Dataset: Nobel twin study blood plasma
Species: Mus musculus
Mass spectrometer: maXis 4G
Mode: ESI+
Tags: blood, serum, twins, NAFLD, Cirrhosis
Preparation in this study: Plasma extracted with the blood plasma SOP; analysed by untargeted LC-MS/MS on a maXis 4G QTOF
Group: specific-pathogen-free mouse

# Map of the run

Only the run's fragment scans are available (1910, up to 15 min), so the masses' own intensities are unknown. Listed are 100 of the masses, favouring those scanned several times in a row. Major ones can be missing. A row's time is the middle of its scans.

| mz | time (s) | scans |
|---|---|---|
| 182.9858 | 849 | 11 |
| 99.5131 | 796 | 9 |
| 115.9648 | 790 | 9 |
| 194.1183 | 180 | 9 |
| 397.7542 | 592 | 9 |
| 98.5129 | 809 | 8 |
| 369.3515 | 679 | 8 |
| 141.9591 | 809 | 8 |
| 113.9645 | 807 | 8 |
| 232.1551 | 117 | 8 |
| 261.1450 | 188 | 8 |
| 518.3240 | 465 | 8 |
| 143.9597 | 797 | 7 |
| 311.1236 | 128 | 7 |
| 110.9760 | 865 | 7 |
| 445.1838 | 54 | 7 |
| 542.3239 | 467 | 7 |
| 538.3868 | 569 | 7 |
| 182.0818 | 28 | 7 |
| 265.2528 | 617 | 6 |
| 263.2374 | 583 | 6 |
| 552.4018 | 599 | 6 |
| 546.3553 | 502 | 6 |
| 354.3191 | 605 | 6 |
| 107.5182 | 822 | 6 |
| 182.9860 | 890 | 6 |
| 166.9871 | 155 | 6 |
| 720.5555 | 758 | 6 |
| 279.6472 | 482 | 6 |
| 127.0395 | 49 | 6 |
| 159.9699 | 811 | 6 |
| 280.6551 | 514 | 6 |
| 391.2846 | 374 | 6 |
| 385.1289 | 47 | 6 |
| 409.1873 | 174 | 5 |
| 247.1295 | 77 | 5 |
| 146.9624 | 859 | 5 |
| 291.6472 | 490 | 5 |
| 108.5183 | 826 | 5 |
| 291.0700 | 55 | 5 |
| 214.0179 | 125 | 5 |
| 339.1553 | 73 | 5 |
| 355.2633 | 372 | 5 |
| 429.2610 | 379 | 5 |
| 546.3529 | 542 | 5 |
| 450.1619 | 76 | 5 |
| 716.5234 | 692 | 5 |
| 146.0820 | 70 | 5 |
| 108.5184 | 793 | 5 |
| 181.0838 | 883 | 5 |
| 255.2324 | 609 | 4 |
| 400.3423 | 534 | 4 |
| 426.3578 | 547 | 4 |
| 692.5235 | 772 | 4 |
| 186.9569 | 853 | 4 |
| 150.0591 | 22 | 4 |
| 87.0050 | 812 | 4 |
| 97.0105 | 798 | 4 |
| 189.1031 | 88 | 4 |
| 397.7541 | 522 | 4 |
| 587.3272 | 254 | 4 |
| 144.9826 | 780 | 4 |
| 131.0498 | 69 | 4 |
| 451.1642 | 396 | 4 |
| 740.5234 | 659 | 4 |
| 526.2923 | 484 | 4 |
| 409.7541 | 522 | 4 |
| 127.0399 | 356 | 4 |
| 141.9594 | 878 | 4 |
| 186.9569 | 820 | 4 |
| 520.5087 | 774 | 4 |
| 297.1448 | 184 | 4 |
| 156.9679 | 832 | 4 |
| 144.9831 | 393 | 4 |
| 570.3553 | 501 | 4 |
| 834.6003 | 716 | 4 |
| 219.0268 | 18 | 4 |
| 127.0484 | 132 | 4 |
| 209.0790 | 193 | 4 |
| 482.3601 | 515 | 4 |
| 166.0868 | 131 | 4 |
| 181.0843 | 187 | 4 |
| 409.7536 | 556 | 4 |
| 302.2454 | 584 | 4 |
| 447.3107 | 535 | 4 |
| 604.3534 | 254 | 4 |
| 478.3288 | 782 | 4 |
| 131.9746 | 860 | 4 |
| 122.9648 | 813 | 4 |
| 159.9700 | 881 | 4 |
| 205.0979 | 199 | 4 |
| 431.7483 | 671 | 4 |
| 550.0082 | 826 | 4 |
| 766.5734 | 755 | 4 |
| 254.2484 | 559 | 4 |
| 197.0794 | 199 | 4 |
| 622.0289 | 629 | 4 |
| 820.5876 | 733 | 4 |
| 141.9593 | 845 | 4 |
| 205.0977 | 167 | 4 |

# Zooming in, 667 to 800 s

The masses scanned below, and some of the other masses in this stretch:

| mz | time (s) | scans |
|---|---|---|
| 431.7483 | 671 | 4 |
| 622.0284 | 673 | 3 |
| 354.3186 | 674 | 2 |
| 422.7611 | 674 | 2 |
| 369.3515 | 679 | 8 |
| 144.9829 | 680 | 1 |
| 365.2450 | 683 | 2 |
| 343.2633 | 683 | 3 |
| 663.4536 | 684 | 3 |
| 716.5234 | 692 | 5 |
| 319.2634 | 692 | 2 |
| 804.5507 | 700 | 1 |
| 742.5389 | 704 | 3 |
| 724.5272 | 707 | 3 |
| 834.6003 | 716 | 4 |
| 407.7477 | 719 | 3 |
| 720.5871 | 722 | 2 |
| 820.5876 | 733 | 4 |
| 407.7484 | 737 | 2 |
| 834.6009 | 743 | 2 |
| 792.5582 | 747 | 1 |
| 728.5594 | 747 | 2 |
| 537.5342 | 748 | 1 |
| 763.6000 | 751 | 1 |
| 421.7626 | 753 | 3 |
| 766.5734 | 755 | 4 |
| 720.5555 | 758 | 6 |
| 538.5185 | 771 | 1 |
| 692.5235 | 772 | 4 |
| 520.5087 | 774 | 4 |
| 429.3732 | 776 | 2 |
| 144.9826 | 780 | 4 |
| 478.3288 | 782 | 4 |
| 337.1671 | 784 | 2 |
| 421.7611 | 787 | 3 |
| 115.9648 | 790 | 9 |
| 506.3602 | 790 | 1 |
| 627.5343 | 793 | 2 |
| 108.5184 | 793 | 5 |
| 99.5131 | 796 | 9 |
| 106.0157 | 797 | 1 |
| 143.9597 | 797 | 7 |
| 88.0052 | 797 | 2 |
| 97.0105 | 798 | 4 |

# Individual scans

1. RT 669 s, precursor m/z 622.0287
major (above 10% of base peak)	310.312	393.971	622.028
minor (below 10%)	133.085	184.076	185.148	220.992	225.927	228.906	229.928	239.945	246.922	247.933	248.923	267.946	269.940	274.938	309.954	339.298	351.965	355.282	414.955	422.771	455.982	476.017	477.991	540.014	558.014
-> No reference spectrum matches. No confident formula. Losses from the precursor: CH2O2 + H2O to 558.014.

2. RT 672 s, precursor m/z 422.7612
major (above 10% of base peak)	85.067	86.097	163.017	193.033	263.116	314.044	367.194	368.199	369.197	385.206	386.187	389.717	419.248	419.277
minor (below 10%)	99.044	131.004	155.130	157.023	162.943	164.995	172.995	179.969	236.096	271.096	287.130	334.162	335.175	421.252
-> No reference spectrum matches. No confident formula. Fragments with one fitting formula: 155.130 C7H15N4+, 99.044 C5H7O2+, 86.097 C5H12N+. Often a marker: 86.097 (leucine or isoleucine immonium); isomers are possible.

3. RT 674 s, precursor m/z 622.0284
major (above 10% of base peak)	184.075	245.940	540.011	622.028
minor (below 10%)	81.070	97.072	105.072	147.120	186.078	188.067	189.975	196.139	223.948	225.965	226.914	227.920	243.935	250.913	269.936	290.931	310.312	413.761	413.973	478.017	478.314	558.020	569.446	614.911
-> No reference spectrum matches. No confident formula. Fragments with one fitting formula: 81.070 C6H9+.

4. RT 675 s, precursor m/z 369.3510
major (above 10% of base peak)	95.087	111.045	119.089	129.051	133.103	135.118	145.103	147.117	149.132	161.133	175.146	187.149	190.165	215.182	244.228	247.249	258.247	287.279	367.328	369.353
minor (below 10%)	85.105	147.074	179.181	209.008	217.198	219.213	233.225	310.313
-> Tentatively Cholesterol, CC(C)CCCC(C)C1CCC2C3CC=C4CC(O)CCC4(C)C3CCC12C or a related isomer (C27H46O, [M+H-H2O]+).

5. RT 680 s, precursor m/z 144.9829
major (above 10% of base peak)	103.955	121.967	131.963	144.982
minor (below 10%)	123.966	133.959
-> Reads as inorganic or metal-containing ion. (p = 0.80)

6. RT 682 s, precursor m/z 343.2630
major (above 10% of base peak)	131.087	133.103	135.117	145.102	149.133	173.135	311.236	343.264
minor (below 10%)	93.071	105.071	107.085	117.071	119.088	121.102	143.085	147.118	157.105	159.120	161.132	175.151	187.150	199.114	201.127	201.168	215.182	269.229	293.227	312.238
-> Ion formula C23H35O2+; adduct and structure open. A better scan would help confirm this.

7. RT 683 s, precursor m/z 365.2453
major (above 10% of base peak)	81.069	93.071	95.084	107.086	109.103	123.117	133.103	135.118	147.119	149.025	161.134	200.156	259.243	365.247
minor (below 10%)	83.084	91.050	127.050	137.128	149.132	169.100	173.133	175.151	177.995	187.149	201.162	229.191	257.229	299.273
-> Ion formula C23H34NaO2+; adduct and structure open. This ion alone may not settle the call.

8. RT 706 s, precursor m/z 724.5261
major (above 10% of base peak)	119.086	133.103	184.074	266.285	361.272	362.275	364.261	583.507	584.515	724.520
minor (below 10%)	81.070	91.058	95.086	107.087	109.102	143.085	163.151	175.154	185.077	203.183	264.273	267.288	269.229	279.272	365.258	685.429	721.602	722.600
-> Ion formula C41H75NO7P+; adduct and structure open. (p = 0.96). Likely class: Glycerophospholipids. A better scan would help confirm this.
Annotated peaks: 81.070: C6H9+; 95.086: C7H11+; 109.102: C8H13+; 119.086: C9H11+; 184.074: C5H15NO4P+; 266.285: C18H36N+; 364.261: C22H36O4+•

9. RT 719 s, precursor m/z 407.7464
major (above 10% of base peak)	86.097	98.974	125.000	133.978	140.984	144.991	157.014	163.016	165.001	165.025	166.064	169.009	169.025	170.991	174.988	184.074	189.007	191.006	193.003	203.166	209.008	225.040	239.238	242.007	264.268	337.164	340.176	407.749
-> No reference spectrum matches. No confident formula. Fragments with one fitting formula: 169.025 C6H5N2O4+, 157.014 C6H5O5+, 86.097 C5H12N+.

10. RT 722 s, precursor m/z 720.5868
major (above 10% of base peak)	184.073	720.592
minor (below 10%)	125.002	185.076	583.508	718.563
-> Ion formula C40H83NO7P+; adduct and structure open. A better scan would help confirm this.

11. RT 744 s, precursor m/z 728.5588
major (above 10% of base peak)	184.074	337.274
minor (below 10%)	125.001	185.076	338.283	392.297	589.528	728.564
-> Best ion formula, uncertain: C41H79NO7P+. (p = 0.84).
Annotated peaks: 125.001: C2H6O4P+; 184.074: C5H15NO4P+; 337.274: C21H37O3+; 338.283: C17H41NO3P+; 728.564: C41H79NO7P+ precursor

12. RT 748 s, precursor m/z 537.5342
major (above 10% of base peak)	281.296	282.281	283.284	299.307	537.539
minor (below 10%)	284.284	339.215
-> Best ion formula, uncertain: C34H69N2O2+. A better scan would help confirm this. (p = 0.72).
Annotated peaks: 281.296: C18H37N2+; 282.281: C18H36NO+; 299.307: C18H39N2O+; 537.539: C34H69N2O2+ precursor
Possible structures for C34H68N2O2 [M+H]+ (probability): N-[2-(hexadecanoylamino)ethyl]hexadecanamide, CCCCCCCCCCCCCCCC(=O)NCCNC(=O)CCCCCCCCCCCCCCC 0.24; 2-hexyl-N-[2-(2-hexyldecanoylamino)ethyl]decanamide, CCCCCCCCC(CCCCCC)C(=O)NCCNC(=O)C(CCCCCC)CCCCCCCC 0.04; none of these 0.72

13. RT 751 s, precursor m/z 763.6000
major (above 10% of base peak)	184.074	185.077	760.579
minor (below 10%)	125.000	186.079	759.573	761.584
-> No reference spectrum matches. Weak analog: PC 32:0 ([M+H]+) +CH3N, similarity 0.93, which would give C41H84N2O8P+. No confident formula.

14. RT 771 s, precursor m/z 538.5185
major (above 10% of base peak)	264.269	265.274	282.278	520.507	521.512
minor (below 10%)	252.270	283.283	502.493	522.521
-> Best ion formula, uncertain: C34H68NO3+. This spectrum alone may not be enough to confirm it. (p = 0.65).
Annotated peaks: 252.270: C17H34N+; 264.269: C18H34N+

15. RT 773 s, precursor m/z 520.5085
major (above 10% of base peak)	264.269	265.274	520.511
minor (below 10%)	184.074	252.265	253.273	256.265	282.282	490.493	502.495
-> Best ion formula, uncertain: C34H66NO2+. This spectrum alone may not be enough to confirm it. (p = 0.72).
Annotated peaks: 264.269: C18H34N+; 520.511: C34H66NO2+ precursor

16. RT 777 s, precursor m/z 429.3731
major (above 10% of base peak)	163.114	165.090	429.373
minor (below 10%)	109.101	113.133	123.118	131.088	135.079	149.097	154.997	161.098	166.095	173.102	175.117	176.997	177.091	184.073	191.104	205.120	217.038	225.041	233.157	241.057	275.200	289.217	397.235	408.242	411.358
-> Ion formula C29H49O2+; adduct and structure open.

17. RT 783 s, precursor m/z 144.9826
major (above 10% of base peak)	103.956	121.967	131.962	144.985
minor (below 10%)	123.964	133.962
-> Reads as inorganic or metal-containing ion. (p = 0.80)

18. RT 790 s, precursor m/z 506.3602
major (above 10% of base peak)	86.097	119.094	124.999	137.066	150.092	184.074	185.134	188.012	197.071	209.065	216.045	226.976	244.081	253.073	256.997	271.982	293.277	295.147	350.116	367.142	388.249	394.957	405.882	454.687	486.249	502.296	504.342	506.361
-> Best ion formula, uncertain: C26H53NO6P+.

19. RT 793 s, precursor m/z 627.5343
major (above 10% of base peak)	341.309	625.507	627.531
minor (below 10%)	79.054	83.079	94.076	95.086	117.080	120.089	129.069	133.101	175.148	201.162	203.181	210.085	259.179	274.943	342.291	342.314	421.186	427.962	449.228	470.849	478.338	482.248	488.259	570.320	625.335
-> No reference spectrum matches. No confident formula. Fragments with one fitting formula: 133.101 C10H13+, 95.086 C7H11+, 79.054 C6H7+.

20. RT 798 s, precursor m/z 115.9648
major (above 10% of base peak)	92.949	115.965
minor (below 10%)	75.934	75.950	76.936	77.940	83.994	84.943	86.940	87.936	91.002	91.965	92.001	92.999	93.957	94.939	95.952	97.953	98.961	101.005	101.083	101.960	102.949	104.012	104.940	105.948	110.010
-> Reads as inorganic or metal-containing ion. A better scan would help confirm this. (p = 0.78)

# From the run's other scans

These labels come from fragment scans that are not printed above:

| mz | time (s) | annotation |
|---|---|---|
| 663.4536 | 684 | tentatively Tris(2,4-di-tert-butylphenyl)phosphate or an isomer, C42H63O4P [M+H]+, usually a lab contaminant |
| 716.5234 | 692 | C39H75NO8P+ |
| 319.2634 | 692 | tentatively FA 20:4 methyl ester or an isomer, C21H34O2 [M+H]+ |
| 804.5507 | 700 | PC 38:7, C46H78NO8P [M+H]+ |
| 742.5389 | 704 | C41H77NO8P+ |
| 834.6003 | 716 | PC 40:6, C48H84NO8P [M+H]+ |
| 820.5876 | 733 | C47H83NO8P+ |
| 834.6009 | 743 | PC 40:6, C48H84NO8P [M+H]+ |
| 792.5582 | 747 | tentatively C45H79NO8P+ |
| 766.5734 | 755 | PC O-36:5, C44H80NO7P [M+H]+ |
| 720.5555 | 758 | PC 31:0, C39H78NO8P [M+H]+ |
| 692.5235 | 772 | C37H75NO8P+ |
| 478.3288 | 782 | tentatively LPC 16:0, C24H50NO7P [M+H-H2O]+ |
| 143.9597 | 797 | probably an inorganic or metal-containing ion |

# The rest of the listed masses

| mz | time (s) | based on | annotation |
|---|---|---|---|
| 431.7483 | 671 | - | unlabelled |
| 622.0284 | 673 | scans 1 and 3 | unlabelled |
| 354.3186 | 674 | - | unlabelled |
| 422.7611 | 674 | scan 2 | unlabelled |
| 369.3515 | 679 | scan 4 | tentatively Cholesterol or an isomer, C27H46O [M+H-H2O]+ |
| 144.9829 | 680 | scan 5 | probably an inorganic or metal-containing ion |
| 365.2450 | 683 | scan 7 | probably C23H34NaO2+ |
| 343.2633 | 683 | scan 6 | probably C23H35O2+ |
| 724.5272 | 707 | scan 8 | probably C41H75NO7P+ |
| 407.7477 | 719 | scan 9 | unlabelled |
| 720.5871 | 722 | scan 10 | probably C40H83NO7P+ |
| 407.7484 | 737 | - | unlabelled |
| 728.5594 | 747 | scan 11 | tentatively C41H79NO7P+ |
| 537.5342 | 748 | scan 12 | tentatively C34H69N2O2+ |
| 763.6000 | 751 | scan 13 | unlabelled |
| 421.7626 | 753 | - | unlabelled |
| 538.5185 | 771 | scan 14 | tentatively C34H68NO3+ |
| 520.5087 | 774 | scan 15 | tentatively C34H66NO2+ |
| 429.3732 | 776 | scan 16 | probably C29H49O2+ |
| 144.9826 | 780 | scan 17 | probably an inorganic or metal-containing ion |
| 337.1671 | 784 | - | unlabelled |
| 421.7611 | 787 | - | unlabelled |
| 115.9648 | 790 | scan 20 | probably an inorganic or metal-containing ion |
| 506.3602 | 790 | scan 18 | tentatively C26H53NO6P+ |
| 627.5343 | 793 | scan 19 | unlabelled |
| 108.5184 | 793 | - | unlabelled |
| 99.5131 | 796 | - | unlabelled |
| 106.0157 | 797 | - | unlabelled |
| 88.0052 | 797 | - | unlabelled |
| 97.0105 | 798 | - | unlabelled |